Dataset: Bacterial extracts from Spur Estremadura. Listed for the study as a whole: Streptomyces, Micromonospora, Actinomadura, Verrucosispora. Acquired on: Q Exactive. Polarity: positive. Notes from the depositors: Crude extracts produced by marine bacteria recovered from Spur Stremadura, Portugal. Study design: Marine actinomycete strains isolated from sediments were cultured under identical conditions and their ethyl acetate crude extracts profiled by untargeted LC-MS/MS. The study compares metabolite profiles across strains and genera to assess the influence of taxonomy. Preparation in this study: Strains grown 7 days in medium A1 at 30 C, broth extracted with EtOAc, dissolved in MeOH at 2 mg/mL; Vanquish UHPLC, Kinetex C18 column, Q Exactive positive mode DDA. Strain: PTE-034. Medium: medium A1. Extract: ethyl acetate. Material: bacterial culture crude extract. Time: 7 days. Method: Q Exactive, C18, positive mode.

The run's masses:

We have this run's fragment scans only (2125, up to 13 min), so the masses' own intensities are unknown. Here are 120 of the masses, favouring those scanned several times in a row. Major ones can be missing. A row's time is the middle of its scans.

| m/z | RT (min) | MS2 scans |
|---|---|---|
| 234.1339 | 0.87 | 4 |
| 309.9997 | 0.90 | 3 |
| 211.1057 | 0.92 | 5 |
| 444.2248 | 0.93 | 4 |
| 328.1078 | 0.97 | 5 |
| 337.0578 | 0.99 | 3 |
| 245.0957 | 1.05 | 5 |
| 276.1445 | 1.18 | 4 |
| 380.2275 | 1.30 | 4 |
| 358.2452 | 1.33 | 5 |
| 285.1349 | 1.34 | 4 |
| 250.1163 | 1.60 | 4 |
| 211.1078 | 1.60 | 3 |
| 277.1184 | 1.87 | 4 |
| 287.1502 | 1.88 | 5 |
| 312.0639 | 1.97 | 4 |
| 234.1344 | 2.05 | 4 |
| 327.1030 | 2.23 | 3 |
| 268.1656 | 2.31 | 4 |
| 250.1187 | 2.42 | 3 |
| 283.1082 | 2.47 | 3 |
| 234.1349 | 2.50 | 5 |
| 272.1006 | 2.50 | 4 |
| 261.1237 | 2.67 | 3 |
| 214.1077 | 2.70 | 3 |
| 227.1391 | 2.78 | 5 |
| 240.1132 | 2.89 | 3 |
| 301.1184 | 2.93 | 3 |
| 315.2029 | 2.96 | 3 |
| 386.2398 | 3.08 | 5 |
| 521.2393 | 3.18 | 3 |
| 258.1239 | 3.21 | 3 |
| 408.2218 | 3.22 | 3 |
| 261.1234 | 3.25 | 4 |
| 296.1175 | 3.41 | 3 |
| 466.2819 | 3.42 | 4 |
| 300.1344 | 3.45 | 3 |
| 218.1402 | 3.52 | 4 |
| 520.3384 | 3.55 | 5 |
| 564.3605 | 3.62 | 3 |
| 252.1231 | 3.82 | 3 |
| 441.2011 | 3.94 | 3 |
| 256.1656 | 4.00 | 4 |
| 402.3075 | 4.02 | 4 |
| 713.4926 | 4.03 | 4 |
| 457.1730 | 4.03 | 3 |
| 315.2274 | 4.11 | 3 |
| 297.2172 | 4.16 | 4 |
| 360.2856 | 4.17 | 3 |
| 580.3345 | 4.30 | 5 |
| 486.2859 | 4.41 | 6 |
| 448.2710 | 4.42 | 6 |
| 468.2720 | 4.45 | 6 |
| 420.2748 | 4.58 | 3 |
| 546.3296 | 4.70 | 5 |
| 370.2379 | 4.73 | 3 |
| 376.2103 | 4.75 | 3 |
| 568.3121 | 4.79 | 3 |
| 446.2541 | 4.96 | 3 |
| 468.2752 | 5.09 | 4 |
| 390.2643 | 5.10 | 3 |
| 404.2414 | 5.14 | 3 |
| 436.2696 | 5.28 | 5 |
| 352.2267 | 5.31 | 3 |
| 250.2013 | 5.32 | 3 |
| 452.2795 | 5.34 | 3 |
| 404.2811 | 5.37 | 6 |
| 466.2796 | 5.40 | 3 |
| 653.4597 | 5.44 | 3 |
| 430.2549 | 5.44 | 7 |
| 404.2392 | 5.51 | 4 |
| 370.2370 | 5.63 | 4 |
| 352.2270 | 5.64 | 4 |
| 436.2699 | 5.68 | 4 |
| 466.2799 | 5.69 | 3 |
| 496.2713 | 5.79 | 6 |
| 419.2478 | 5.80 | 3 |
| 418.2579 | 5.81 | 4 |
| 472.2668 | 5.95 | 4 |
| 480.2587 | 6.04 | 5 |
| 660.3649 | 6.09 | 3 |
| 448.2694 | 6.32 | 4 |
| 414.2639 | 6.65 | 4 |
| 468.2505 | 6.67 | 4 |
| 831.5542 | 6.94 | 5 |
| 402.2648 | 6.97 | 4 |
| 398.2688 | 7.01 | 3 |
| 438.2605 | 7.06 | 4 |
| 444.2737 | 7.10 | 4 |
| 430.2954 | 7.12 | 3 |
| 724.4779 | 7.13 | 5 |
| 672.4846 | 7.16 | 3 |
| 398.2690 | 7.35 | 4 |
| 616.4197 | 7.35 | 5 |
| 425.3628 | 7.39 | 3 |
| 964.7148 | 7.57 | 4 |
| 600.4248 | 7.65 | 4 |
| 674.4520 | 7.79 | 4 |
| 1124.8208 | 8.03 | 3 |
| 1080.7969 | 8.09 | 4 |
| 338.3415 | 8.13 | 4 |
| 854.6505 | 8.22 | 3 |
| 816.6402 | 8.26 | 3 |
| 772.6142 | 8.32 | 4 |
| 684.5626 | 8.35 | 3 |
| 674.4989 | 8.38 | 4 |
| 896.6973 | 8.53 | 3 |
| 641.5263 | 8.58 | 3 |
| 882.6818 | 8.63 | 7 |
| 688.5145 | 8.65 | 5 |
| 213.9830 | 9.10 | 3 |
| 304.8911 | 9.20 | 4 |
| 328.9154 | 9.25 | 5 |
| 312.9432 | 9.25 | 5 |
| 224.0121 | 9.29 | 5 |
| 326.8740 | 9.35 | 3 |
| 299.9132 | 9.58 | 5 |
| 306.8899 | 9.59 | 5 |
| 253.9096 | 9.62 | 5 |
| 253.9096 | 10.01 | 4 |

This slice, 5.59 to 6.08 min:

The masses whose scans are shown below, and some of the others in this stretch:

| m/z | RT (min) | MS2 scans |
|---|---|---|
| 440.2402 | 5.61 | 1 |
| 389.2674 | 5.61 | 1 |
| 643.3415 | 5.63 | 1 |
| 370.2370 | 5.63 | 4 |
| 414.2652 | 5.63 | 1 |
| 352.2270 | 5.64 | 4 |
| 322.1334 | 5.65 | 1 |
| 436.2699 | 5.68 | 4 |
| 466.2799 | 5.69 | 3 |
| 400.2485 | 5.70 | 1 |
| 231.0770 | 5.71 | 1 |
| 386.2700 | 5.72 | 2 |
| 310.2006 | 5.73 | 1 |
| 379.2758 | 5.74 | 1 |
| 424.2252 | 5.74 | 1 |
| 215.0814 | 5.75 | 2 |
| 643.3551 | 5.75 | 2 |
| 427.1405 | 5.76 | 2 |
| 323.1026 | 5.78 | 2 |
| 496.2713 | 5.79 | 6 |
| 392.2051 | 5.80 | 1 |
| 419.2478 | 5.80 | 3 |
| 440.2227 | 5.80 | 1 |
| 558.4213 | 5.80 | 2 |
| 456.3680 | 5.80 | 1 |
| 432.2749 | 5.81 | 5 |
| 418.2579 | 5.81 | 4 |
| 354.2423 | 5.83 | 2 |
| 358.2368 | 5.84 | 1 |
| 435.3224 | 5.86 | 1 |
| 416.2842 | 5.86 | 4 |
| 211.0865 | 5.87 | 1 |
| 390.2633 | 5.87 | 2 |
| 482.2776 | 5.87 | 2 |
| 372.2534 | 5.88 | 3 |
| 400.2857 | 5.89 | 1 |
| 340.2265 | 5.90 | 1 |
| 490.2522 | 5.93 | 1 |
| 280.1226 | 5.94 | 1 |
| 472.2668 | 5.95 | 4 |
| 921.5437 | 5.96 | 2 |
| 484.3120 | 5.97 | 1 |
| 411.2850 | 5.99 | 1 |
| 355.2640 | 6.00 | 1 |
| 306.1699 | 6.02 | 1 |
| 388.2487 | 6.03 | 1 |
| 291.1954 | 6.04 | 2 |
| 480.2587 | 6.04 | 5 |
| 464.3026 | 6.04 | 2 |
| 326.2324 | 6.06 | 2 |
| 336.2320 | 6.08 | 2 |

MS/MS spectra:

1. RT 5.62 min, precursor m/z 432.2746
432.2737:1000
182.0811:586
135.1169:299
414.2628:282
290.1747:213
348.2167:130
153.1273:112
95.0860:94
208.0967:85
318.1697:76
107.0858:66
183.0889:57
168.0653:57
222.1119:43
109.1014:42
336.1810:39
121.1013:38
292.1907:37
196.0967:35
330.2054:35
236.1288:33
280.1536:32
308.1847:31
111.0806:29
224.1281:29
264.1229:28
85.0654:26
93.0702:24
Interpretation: Composition C25H38NO5+; not identified further.
Peaks: 432.2737 = C25H38NO5+ precursor | 414.2628 = C25H36NO4+ loss of H2O | 348.2167 = C20H30NO4+ loss of C5H8O | 336.1810 = C18H26NO5+ loss of C7H12 | 330.2054 = C20H28NO3+ | 318.1697 = C18H24NO4+ | 308.1847 = C17H26NO4+ | 292.1907 = C17H26NO3+ | 290.1747 = C17H24NO3+ | 280.1536 = C15H22NO4+ | 264.1229 = C14H18NO4+ | 236.1288 = C13H18NO3+ | 224.1281 = C12H18NO3+ | 222.1119 = C12H16NO3+ | 208.0967 = C11H14NO3+ | 196.0967 = C10H14NO3+ | 182.0811 = C9H12NO3+ | 168.0653 = C8H10NO3+ | 153.1273 = C10H17O+ | 135.1169 = C10H15+ | 121.1013 = C9H13+ | 111.0806 = C7H11O+ | 109.1014 = C8H13+ | 107.0858 = C8H11+ | 95.0860 = C7H11+ | 93.0702 = C7H9+ | 85.0654 = C5H9O+

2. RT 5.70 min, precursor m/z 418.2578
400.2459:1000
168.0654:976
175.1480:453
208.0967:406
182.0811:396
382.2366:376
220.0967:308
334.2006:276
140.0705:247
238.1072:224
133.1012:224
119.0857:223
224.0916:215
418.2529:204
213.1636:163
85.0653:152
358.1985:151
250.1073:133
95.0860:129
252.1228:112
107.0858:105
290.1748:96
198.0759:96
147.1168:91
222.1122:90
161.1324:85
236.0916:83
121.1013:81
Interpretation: Tentative composition C24H36NO5+. Another ion of the same compound would help confirm this.
Peaks: 382.2366 = C24H32NO3+ loss of 2 H2O | 334.2006 = C19H28NO4+ loss of C5H8O | 290.1748 = C17H24NO3+ | 252.1228 = C13H18NO4+ | 250.1073 = C13H16NO4+ | 238.1072 = C12H16NO4+ | 236.0916 = C12H14NO4+ | 224.0916 = C11H14NO4+ | 222.1122 = C12H16NO3+ | 220.0967 = C12H14NO3+ | 213.1636 = C16H21+ | 208.0967 = C11H14NO3+ | 198.0759 = C9H12NO4+ | 182.0811 = C9H12NO3+ | 175.1480 = C13H19+ | 168.0654 = C8H10NO3+ | 161.1324 = C12H17+ | 147.1168 = C11H15+ | 140.0705 = C7H10NO2+ | 133.1012 = C10H13+ | 121.1013 = C9H13+ | 119.0857 = C9H11+ | 107.0858 = C8H11+ | 95.0860 = C7H11+ | 85.0653 = C5H9O+

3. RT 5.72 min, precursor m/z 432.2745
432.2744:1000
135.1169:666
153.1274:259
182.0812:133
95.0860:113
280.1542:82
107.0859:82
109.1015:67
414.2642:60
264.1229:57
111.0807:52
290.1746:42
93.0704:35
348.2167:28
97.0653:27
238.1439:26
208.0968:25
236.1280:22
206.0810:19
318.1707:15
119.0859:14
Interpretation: Composition C25H38NO5+; not identified further.
Peaks: 432.2744 = C25H38NO5+ precursor | 414.2642 = C25H36NO4+ loss of H2O | 348.2167 = C20H30NO4+ loss of C5H8O | 290.1746 = C17H24NO3+ | 280.1542 = C15H22NO4+ | 264.1229 = C14H18NO4+ | 182.0812 = C9H12NO3+ | 153.1274 = C10H17O+ | 135.1169 = C10H15+ | 111.0807 = C7H11O+ | 109.1015 = C8H13+ | 107.0859 = C8H11+ | 97.0653 = C6H9O+ | 95.0860 = C7H11+ | 93.0704 = C7H9+

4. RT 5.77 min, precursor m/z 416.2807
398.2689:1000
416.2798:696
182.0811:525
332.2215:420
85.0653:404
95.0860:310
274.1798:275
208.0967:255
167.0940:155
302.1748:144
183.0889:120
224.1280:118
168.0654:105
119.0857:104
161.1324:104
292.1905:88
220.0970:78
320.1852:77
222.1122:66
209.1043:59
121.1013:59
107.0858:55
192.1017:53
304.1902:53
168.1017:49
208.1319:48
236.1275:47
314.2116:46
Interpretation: Composition C25H38NO4+; not identified further.
Peaks: 416.2798 = C25H38NO4+ precursor | 398.2689 = C25H36NO3+ loss of H2O | 332.2215 = C20H30NO3+ loss of C5H8O | 320.1852 = C18H26NO4+ loss of C7H12 | 314.2116 = C20H28NO2+ | 304.1902 = C18H26NO3+ | 302.1748 = C18H24NO3+ | 292.1905 = C17H26NO3+ | 274.1798 = C17H24NO2+ | 236.1275 = C13H18NO3+ | 224.1280 = C12H18NO3+ | 222.1122 = C12H16NO3+ | 220.0970 = C12H14NO3+ | 208.0967 = C11H14NO3+ | 192.1017 = C11H14NO2+ | 183.0889 = C9H13NO3+• | 182.0811 = C9H12NO3+ | 168.1017 = C9H14NO2+ | 168.0654 = C8H10NO3+ | 167.0940 = C9H13NO2+• | 161.1324 = C12H17+ | 121.1013 = C9H13+ | 119.0857 = C9H11+ | 107.0858 = C8H11+ | 95.0860 = C7H11+ | 85.0653 = C5H9O+

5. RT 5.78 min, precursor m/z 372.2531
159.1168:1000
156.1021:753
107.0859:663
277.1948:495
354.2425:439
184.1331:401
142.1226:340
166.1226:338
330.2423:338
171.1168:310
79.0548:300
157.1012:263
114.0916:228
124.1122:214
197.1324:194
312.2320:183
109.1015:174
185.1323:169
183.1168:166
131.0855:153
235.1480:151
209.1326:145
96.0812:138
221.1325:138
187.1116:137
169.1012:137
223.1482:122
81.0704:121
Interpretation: Likely formula C23H33NO3 ([M+H]+, ion C23H34NO3+).
Peaks: 354.2425 = C23H32NO2+ loss of H2O | 330.2423 = C21H32NO2+ loss of C2H2O | 312.2320 = C21H30NO+ loss of C2H4O2 | 277.1948 = C21H25+ | 223.1482 = C17H19+ | 209.1326 = C16H17+ | 197.1324 = C15H17+ | 187.1116 = C13H15O+ | 185.1323 = C14H17+ | 184.1331 = C10H18NO2+ | 183.1168 = C14H15+ | 171.1168 = C13H15+ | 169.1012 = C13H13+ | 166.1226 = C10H16NO+ | 159.1168 = C12H15+ | 157.1012 = C12H13+ | 156.1021 = C8H14NO2+ | 142.1226 = C8H16NO+ | 131.0855 = C10H11+ | 124.1122 = C8H14N+ | 114.0916 = C6H12NO+ | 109.1015 = C8H13+ | 107.0859 = C8H11+ | 96.0812 = C6H10N+ | 81.0704 = C6H9+ | 79.0548 = C6H7+

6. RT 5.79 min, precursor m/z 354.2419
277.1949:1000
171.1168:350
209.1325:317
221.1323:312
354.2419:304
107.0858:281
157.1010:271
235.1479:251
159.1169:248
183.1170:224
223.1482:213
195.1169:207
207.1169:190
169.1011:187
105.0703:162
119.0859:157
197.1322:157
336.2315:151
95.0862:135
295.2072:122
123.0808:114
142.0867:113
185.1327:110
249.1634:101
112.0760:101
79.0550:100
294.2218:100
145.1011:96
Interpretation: Composition C23H32NO2+; not identified further.
Peaks: 354.2419 = C23H32NO2+ precursor | 336.2315 = C23H30NO+ loss of H2O | 295.2072 = C21H27O+ loss of C2H5NO | 294.2218 = C21H28N+ loss of C2H4O2 | 277.1949 = C21H25+ loss of C2H7NO2 | 249.1634 = C19H21+ | 235.1479 = C18H19+ | 223.1482 = C17H19+ | 221.1323 = C17H17+ | 209.1325 = C16H17+ | 207.1169 = C16H15+ | 197.1322 = C15H17+ | 195.1169 = C15H15+ | 185.1327 = C14H17+ | 183.1170 = C14H15+ | 171.1168 = C13H15+ | 169.1011 = C13H13+ | 159.1169 = C12H15+ | 157.1010 = C12H13+ | 145.1011 = C11H13+ | 142.0867 = C7H12NO2+ | 123.0808 = C8H11O+ | 119.0859 = C9H11+ | 112.0760 = C6H10NO+ | 107.0858 = C8H11+ | 105.0703 = C8H9+ | 95.0862 = C7H11+ | 79.0550 = C6H7+

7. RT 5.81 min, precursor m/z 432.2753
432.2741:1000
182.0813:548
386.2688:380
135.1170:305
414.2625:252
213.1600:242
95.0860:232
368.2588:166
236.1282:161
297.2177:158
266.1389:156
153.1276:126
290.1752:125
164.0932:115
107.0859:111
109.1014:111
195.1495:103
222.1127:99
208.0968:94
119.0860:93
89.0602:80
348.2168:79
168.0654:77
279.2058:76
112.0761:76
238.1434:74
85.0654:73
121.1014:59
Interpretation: Tentatively Piericidin C1, COc1nc(CC=C(C)CC=CC(C)=CC(C)C(O)C2(C)OC2C)c(C)c(O)c1OC or a related isomer (C25H37NO5, [M+H]+).
Peaks: 432.2741 = C25H38NO5+ precursor | 414.2625 = C25H36NO4+ loss of H2O | 386.2688 = C24H36NO3+ loss of CH2O2 | 368.2588 = C24H34NO2+ loss of CH2O2 + H2O | 348.2168 = C20H30NO4+ loss of C5H8O | 290.1752 = C17H24NO3+ | 266.1389 = C14H20NO4+ | 238.1434 = C13H20NO3+ | 236.1282 = C13H18NO3+ | 222.1127 = C12H16NO3+ | 208.0968 = C11H14NO3+ | 182.0813 = C9H12NO3+ | 168.0654 = C8H10NO3+ | 153.1276 = C10H17O+ | 135.1170 = C10H15+ | 121.1014 = C9H13+ | 119.0860 = C9H11+ | 112.0761 = C6H10NO+ | 109.1014 = C8H13+ | 107.0859 = C8H11+ | 95.0860 = C7H11+ | 85.0654 = C5H9O+
Possible structures for C25H37NO5 [M+H]+ (probability): Piericidin C1, COc1nc(CC=C(C)CC=CC(C)=CC(C)C(O)C2(C)OC2C)c(C)c(O)c1OC, p=22% | CC=C(C)C(O)C(C)C=C(C)C1OC1CC(C)=CCc1nc(OC)c(OC)c(O)c1C (in silico), p=8% | none of these, p=70%

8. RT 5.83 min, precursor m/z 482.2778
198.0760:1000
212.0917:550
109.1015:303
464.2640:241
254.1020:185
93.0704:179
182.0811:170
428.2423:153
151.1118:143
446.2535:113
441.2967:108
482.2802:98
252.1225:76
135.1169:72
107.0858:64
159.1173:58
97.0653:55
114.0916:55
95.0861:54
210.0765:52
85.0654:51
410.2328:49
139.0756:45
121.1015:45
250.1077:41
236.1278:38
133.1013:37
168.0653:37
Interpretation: Tentative composition C25H40NO8+.
Peaks: 482.2802 = C25H40NO8+ precursor | 464.2640 = C25H38NO7+ loss of H2O | 446.2535 = C25H36NO6+ loss of 2 H2O | 428.2423 = C25H34NO5+ loss of 3 H2O | 410.2328 = C25H32NO4+ | 254.1020 = C12H16NO5+ | 252.1225 = C13H18NO4+ | 250.1077 = C13H16NO4+ | 212.0917 = C10H14NO4+ | 210.0765 = C10H12NO4+ | 198.0760 = C9H12NO4+ | 182.0811 = C9H12NO3+ | 159.1173 = C12H15+ | 151.1118 = C10H15O+ | 139.0756 = C8H11O2+ | 135.1169 = C10H15+ | 121.1015 = C9H13+ | 114.0916 = C6H12NO+ | 109.1015 = C8H13+ | 107.0858 = C8H11+ | 97.0653 = C6H9O+ | 95.0861 = C7H11+ | 93.0704 = C7H9+ | 85.0654 = C5H9O+

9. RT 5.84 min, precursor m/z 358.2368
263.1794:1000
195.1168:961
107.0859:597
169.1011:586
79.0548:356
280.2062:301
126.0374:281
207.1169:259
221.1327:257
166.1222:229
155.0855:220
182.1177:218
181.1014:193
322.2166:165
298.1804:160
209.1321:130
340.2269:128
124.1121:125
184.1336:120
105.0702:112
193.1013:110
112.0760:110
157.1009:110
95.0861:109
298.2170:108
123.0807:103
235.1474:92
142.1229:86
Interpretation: Tentative composition C22H32NO3+.
Peaks: 340.2269 = C22H30NO2+ loss of H2O | 322.2166 = C22H28NO+ loss of 2 H2O | 298.2170 = C20H28NO+ loss of C2H4O2 | 298.1804 = C19H24NO2+ loss of C3H8O | 280.2062 = C20H26N+ loss of C2H6O3 | 263.1794 = C20H23+ | 209.1321 = C16H17+ | 195.1168 = C15H15+ | 193.1013 = C15H13+ | 184.1336 = C10H18NO2+ | 182.1177 = C10H16NO2+ | 181.1014 = C14H13+ | 169.1011 = C13H13+ | 166.1222 = C10H16NO+ | 157.1009 = C12H13+ | 155.0855 = C12H11+ | 142.1229 = C8H16NO+ | 124.1121 = C8H14N+ | 123.0807 = C8H11O+ | 112.0760 = C6H10NO+ | 107.0859 = C8H11+ | 105.0702 = C8H9+ | 95.0861 = C7H11+ | 79.0548 = C6H7+
Possible structures for C22H31NO3 [M+H]+ (probability): Songorine, C=C1C2CC3(C1O)C1CC4C5(C)CCC(O)C4(C1N(CC)C5)C3CC2=O, p=10% | C=C1C2CCC3(C4CC5C6(C)CCCC5(C(O4)N4CCOC46)C3C2)C1O, p=3% | none of these, p=87%

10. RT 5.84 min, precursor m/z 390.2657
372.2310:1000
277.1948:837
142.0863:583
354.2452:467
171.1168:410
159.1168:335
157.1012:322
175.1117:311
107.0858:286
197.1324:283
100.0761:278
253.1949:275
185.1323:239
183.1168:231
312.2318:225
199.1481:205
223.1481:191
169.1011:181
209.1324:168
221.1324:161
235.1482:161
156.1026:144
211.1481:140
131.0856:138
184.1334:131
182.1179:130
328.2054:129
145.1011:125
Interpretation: Ranked ion formulas (unconfirmed): C23H36NO4+, score 0.68. Assuming C23H36NO4+: fragments: 354.2452 C23H32NO2+, 312.2318 C21H30NO+, 277.1948 C21H25+, 253.1949 C19H25+, 211.1481 C16H19+, 209.1324 C16H17+, 199.1481 C15H19+, 197.1324 C15H17+, 185.1323 C14H17+, 184.1334 C10H18NO2+, 183.1168 C14H15+, 182.1179 C10H16NO2+, 175.1117 C12H15O+, 171.1168 C13H15+, 169.1011 C13H13+, 159.1168 C12H15+, 157.1012 C12H13+, 156.1026 C8H14NO2+, 145.1011 C11H13+, 142.0863 C7H12NO2+, 131.0856 C10H11+, 107.0858 C8H11+, 100.0761 C5H10NO+. Losses from the precursor: 2 H2O to 354.2452.

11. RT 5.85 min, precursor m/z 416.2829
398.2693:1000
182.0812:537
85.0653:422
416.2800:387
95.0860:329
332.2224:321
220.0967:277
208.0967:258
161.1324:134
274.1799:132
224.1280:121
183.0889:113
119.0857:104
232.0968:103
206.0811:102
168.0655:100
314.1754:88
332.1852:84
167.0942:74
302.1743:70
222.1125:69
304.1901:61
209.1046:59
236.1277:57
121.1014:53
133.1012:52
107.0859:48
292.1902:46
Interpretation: [M+H]+ of C25H37NO4; probably Piericidin-A1-CD, CC=C(C)C(O)C(C)C=C(C)C=CCC(C)=CCc1[nH]c(OC)c(OC)c(=O)c1C or a near isomer.
Peaks: 416.2800 = C25H38NO4+ precursor | 398.2693 = C25H36NO3+ loss of H2O | 332.2224 = C20H30NO3+ loss of C5H8O | 332.1852 = C19H26NO4+ loss of C6H12 | 314.1754 = C19H24NO3+ | 304.1901 = C18H26NO3+ | 302.1743 = C18H24NO3+ | 292.1902 = C17H26NO3+ | 274.1799 = C17H24NO2+ | 236.1277 = C13H18NO3+ | 232.0968 = C13H14NO3+ | 224.1280 = C12H18NO3+ | 222.1125 = C12H16NO3+ | 220.0967 = C12H14NO3+ | 208.0967 = C11H14NO3+ | 206.0811 = C11H12NO3+ | 183.0889 = C9H13NO3+• | 182.0812 = C9H12NO3+ | 168.0655 = C8H10NO3+ | 161.1324 = C12H17+ | 133.1012 = C10H13+ | 121.1014 = C9H13+ | 119.0857 = C9H11+ | 107.0859 = C8H11+ | 95.0860 = C7H11+ | 85.0653 = C5H9O+
Possible structures for C25H37NO4 [M+H]+ (probability): Piericidin-A1-CD, CC=C(C)C(O)C(C)C=C(C)C=CCC(C)=CCc1[nH]c(OC)c(OC)c(=O)c1C, p=40% | CC=C(C)C(O)C(C)C=CC(C)=CCC(C)=CCc1[nH]c(OC)c(OC)c(=O)c1C, p=8% | COc1[nH]c(CC=C(C)CC=CC(C)=CC(C)C=C(C)C(C)O)c(C)c(=O)c1OC, p=6% | CC=CC(OC)C(C)C=C(C)C=CCC(C)=CCc1[nH]c(OC)c(OC)c(=O)c1C, p=6% | none of these, p=40%

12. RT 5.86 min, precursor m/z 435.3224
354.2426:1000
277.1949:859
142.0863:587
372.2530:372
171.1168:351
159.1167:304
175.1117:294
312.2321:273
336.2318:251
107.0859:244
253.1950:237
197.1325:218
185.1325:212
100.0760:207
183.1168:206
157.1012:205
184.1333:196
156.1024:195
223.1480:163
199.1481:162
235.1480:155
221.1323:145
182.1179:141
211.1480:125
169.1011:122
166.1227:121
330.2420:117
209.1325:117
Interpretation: Ranked ion formulas (unconfirmed): C25H43N2O4+, score 0.44. Small ions: 171.1168 C13H15+, 169.1011 C13H13+, 159.1167 C12H15+, 157.1012 C12H13+, 156.1024 C8H14NO2+, 107.0859 C8H11+.

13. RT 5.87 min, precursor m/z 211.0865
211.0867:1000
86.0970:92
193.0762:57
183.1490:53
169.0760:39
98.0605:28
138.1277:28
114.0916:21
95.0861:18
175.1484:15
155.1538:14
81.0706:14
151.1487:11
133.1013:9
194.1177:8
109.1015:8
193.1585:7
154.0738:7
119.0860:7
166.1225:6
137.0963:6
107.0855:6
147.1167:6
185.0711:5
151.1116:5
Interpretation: Tentative composition C13H11N2O+. The call may need more than this one scan.

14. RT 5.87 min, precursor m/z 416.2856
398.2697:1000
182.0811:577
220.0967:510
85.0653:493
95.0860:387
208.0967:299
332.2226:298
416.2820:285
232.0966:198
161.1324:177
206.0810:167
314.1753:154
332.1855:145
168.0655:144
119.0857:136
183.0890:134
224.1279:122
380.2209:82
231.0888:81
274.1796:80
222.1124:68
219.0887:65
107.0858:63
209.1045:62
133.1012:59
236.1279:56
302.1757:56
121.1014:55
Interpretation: Small ions: 161.1324 C12H17+, 133.1012 C10H13+, 121.1014 C9H13+, 119.0857 C9H11+, 107.0858 C8H11+, 95.0860 C7H11+, 85.0653 C5H9O+.

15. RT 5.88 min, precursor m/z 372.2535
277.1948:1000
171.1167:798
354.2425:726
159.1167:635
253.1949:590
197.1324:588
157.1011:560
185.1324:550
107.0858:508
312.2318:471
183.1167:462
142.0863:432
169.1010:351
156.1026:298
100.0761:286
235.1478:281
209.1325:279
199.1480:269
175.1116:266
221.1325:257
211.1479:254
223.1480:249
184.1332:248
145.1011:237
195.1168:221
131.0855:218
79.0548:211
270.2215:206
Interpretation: Composition C23H34NO3+; not identified further.
Peaks: 354.2425 = C23H32NO2+ loss of H2O | 312.2318 = C21H30NO+ loss of C2H4O2 | 277.1948 = C21H25+ | 270.2215 = C19H28N+ | 253.1949 = C19H25+ | 223.1480 = C17H19+ | 211.1479 = C16H19+ | 209.1325 = C16H17+ | 199.1480 = C15H19+ | 197.1324 = C15H17+ | 195.1168 = C15H15+ | 185.1324 = C14H17+ | 184.1332 = C10H18NO2+ | 183.1167 = C14H15+ | 175.1116 = C12H15O+ | 171.1167 = C13H15+ | 169.1010 = C13H13+ | 159.1167 = C12H15+ | 157.1011 = C12H13+ | 156.1026 = C8H14NO2+ | 145.1011 = C11H13+ | 142.0863 = C7H12NO2+ | 131.0855 = C10H11+ | 107.0858 = C8H11+ | 100.0761 = C5H10NO+ | 79.0548 = C6H7+

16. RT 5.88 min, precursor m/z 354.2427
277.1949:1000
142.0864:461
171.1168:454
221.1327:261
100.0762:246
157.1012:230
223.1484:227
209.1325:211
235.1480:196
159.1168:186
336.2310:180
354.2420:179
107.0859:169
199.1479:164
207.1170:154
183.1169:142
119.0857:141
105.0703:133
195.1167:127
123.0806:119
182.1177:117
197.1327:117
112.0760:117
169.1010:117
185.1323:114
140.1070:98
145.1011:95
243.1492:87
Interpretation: Composition C23H32NO2+; not identified further.
Peaks: 354.2420 = C23H32NO2+ precursor | 336.2310 = C23H30NO+ loss of H2O | 277.1949 = C21H25+ loss of C2H7NO2 | 235.1480 = C18H19+ | 223.1484 = C17H19+ | 221.1327 = C17H17+ | 209.1325 = C16H17+ | 207.1170 = C16H15+ | 199.1479 = C15H19+ | 197.1327 = C15H17+ | 195.1167 = C15H15+ | 185.1323 = C14H17+ | 183.1169 = C14H15+ | 182.1177 = C10H16NO2+ | 171.1168 = C13H15+ | 169.1010 = C13H13+ | 159.1168 = C12H15+ | 157.1012 = C12H13+ | 145.1011 = C11H13+ | 142.0864 = C7H12NO2+ | 140.1070 = C8H14NO+ | 123.0806 = C8H11O+ | 119.0857 = C9H11+ | 112.0760 = C6H10NO+ | 107.0859 = C8H11+ | 105.0703 = C8H9+ | 100.0762 = C5H10NO+

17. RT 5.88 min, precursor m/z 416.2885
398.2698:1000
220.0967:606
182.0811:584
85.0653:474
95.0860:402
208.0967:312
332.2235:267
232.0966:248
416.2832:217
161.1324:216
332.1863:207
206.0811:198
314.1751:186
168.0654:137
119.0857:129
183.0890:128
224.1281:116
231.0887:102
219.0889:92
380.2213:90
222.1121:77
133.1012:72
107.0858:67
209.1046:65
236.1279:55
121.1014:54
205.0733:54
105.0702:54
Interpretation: Small ions: 161.1324 C12H17+, 133.1012 C10H13+, 121.1014 C9H13+, 119.0857 C9H11+, 107.0858 C8H11+, 105.0702 C8H9+, 95.0860 C7H11+, 85.0653 C5H9O+.

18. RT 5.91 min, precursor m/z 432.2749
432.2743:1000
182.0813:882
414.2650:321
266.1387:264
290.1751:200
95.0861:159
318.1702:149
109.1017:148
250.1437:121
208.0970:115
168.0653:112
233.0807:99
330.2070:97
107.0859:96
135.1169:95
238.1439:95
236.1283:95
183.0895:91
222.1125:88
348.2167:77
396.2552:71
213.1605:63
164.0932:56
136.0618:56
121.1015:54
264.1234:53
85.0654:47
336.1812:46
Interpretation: Composition C25H38NO5+; not identified further.
Peaks: 432.2743 = C25H38NO5+ precursor | 414.2650 = C25H36NO4+ loss of H2O | 396.2552 = C25H34NO3+ loss of 2 H2O | 348.2167 = C20H30NO4+ loss of C5H8O | 336.1812 = C18H26NO5+ loss of C7H12 | 330.2070 = C20H28NO3+ | 318.1702 = C18H24NO4+ | 290.1751 = C17H24NO3+ | 266.1387 = C14H20NO4+ | 264.1234 = C14H18NO4+ | 250.1437 = C14H20NO3+ | 238.1439 = C13H20NO3+ | 236.1283 = C13H18NO3+ | 233.0807 = C13H13O4+ | 222.1125 = C12H16NO3+ | 208.0970 = C11H14NO3+ | 183.0895 = C9H13NO3+• | 182.0813 = C9H12NO3+ | 168.0653 = C8H10NO3+ | 135.1169 = C10H15+ | 121.1015 = C9H13+ | 109.1017 = C8H13+ | 107.0859 = C8H11+ | 95.0861 = C7H11+ | 85.0654 = C5H9O+

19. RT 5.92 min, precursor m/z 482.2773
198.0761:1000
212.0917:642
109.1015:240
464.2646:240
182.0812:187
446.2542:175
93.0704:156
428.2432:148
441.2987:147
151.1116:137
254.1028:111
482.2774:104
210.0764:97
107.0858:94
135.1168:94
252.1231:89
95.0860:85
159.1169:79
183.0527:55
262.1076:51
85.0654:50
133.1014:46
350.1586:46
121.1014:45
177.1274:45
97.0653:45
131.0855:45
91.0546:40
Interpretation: Tentative composition C25H40NO8+.
Peaks: 482.2774 = C25H40NO8+ precursor | 464.2646 = C25H38NO7+ loss of H2O | 446.2542 = C25H36NO6+ loss of 2 H2O | 428.2432 = C25H34NO5+ loss of 3 H2O | 350.1586 = C18H24NO6+ | 262.1076 = C14H16NO4+ | 254.1028 = C12H16NO5+ | 252.1231 = C13H18NO4+ | 212.0917 = C10H14NO4+ | 210.0764 = C10H12NO4+ | 198.0761 = C9H12NO4+ | 182.0812 = C9H12NO3+ | 177.1274 = C12H17O+ | 159.1169 = C12H15+ | 151.1116 = C10H15O+ | 135.1168 = C10H15+ | 133.1014 = C10H13+ | 131.0855 = C10H11+ | 121.1014 = C9H13+ | 109.1015 = C8H13+ | 107.0858 = C8H11+ | 97.0653 = C6H9O+ | 95.0860 = C7H11+ | 93.0704 = C7H9+ | 91.0546 = C7H7+ | 85.0654 = C5H9O+

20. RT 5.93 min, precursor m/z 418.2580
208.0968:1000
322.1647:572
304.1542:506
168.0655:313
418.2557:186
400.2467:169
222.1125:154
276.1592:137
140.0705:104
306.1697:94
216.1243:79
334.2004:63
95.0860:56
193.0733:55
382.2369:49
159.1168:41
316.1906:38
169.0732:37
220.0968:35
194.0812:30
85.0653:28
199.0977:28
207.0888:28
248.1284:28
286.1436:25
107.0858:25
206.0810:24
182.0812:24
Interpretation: Likely formula C24H35NO5 ([M+H]+, ion C24H36NO5+).
Peaks: 418.2557 = C24H36NO5+ precursor | 400.2467 = C24H34NO4+ loss of H2O | 382.2369 = C24H32NO3+ loss of 2 H2O | 334.2004 = C19H28NO4+ loss of C5H8O | 322.1647 = C17H24NO5+ loss of C7H12 | 306.1697 = C17H24NO4+ | 304.1542 = C17H22NO4+ | 276.1592 = C16H22NO3+ | 222.1125 = C12H16NO3+ | 216.1243 = C10H18NO4+ | 208.0968 = C11H14NO3+ | 168.0655 = C8H10NO3+ | 159.1168 = C12H15+ | 140.0705 = C7H10NO2+ | 95.0860 = C7H11+

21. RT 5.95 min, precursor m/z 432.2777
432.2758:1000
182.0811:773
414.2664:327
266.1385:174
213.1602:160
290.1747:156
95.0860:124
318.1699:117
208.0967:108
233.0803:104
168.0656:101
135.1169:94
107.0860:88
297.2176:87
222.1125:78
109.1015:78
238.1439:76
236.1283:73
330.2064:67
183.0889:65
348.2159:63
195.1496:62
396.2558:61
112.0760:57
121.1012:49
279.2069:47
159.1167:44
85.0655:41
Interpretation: Likely formula C25H37NO5 ([M+H]+, ion C25H38NO5+).
Peaks: 432.2758 = C25H38NO5+ precursor | 414.2664 = C25H36NO4+ loss of H2O | 396.2558 = C25H34NO3+ loss of 2 H2O | 348.2159 = C20H30NO4+ loss of C5H8O | 330.2064 = C20H28NO3+ | 318.1699 = C18H24NO4+ | 290.1747 = C17H24NO3+ | 266.1385 = C14H20NO4+ | 238.1439 = C13H20NO3+ | 236.1283 = C13H18NO3+ | 233.0803 = C13H13O4+ | 222.1125 = C12H16NO3+ | 208.0967 = C11H14NO3+ | 182.0811 = C9H12NO3+ | 168.0656 = C8H10NO3+ | 159.1167 = C12H15+ | 135.1169 = C10H15+ | 121.1012 = C9H13+ | 112.0760 = C6H10NO+ | 109.1015 = C8H13+ | 107.0860 = C8H11+ | 95.0860 = C7H11+ | 85.0655 = C5H9O+

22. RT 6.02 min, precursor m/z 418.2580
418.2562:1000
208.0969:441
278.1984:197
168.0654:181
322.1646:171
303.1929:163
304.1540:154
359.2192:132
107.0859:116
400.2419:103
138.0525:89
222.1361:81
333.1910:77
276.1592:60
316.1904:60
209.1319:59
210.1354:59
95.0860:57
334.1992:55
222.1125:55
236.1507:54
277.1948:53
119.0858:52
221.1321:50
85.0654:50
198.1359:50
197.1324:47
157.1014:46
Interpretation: Small ions: 157.1014 C12H13+, 119.0858 C9H11+, 107.0859 C8H11+, 95.0860 C7H11+, 85.0654 C5H9O+.

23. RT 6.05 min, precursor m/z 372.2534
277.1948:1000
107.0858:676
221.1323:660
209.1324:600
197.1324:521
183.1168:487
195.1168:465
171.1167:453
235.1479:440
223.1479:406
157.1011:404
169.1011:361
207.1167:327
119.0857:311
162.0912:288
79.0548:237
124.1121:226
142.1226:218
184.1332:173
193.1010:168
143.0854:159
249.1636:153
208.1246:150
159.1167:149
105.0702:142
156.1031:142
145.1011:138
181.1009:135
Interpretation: Tentatively CC(=O)NCC(O)CCCC=C(C)C=C(C)c1ccc(C)cc1C=CCO or a related isomer (C23H33NO3, [M+H]+).
Peaks: 277.1948 = C21H25+ | 223.1479 = C17H19+ | 209.1324 = C16H17+ | 208.1246 = C16H16+• | 197.1324 = C15H17+ | 195.1168 = C15H15+ | 193.1010 = C15H13+ | 184.1332 = C10H18NO2+ | 183.1168 = C14H15+ | 181.1009 = C14H13+ | 171.1167 = C13H15+ | 169.1011 = C13H13+ | 162.0912 = C10H12NO+ | 159.1167 = C12H15+ | 157.1011 = C12H13+ | 156.1031 = C8H14NO2+ | 145.1011 = C11H13+ | 143.0854 = C11H11+ | 142.1226 = C8H16NO+ | 124.1121 = C8H14N+ | 119.0857 = C9H11+ | 107.0858 = C8H11+ | 105.0702 = C8H9+ | 79.0548 = C6H7+
Possible structures for C23H33NO3 [M+H]+ (probability): CC(=O)NCC(O)CCCC=C(C)C=C(C)c1ccc(C)cc1C=CCO, p=14% | none of these, p=86%

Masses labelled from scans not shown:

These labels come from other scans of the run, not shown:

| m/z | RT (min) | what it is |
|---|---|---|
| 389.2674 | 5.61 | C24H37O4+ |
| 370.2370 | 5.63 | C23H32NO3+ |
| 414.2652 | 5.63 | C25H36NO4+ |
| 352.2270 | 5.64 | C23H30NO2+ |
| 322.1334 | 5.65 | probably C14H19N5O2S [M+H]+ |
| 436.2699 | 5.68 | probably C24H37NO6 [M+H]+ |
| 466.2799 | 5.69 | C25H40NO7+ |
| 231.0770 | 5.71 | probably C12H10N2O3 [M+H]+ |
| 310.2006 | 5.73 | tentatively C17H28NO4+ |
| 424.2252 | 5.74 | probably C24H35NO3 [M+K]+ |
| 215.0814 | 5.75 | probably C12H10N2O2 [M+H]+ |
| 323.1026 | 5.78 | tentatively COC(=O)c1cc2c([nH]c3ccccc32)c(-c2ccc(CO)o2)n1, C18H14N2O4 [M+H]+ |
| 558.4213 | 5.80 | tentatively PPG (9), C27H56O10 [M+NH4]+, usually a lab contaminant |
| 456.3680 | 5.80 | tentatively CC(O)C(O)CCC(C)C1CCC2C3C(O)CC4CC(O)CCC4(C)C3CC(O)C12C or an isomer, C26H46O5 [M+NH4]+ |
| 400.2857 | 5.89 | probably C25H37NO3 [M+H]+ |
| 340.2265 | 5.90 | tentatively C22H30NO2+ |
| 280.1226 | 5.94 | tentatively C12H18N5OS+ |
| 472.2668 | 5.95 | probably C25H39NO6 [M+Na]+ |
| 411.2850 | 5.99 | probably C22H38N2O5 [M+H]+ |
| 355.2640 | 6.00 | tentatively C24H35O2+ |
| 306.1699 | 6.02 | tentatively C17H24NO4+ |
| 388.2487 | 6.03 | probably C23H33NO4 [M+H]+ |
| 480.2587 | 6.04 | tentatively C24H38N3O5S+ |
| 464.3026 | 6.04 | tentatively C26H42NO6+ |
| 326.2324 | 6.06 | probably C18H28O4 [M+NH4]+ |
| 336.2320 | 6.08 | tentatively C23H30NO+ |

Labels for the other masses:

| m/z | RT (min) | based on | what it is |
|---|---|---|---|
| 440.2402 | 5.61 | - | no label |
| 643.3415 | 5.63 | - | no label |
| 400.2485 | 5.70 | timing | probably [M+H-2H2O]+ of the molecule that gives 436.2699 (C24H37NO6) |
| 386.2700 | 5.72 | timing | probably [M+H]+ of the molecule that gives 424.2252 (C24H35NO3) |
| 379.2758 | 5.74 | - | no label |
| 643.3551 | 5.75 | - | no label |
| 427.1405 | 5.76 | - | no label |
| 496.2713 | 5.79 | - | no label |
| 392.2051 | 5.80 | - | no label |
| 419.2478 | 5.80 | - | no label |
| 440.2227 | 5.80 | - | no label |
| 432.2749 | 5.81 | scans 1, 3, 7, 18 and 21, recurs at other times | tentatively Piericidin C1 or an isomer, C25H37NO5 [M+H]+ (perhaps background, or a peak's tail) |
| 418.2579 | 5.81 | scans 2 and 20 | probably C24H35NO5 [M+H]+ |
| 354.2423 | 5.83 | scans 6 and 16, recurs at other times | C23H32NO2+ (perhaps background, or a peak's tail) |
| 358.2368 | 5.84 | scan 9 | tentatively C22H32NO3+ |
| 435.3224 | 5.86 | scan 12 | no label |
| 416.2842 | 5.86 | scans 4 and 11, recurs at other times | likely Piericidin-A1-CD or an isomer, C25H37NO4 [M+H]+ (perhaps background, or a peak's tail) |
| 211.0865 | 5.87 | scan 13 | tentatively C13H11N2O+ |
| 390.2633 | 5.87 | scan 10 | no label |
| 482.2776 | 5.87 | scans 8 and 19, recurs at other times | tentatively C25H40NO8+ (perhaps background, or a peak's tail) |
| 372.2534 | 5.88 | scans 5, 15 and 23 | tentatively CC(=O)NCC(O)CCCC=C(C)C=C(C)c1ccc(C)cc1C=CCO or an isomer, C23H33NO3 [M+H]+ |
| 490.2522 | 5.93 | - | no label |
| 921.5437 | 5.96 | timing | probably [2M+Na]+ of the molecule that gives 472.2668 (C25H39NO6) |
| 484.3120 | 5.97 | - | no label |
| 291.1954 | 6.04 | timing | probably [M+H-H2O]+ of the molecule that gives 326.2324 (C18H28O4) |

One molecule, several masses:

- At 5.68 min, 2 masses probably come from one molecule, C24H37NO6: 436.2699 [M+H]+ and 400.2485 [M+H-2H2O]+.
- At 5.74 min, 2 masses probably come from one molecule, C24H35NO3: 424.2252 [M+K]+ and 386.2700 [M+H]+.
- At 5.95 min, 2 masses probably come from one molecule, C25H39NO6: 472.2668 [M+Na]+ and 921.5437 [2M+Na]+.
- At 6.06 min, 2 masses probably come from one molecule, C18H28O4: 326.2324 [M+NH4]+ and 291.1954 [M+H-H2O]+.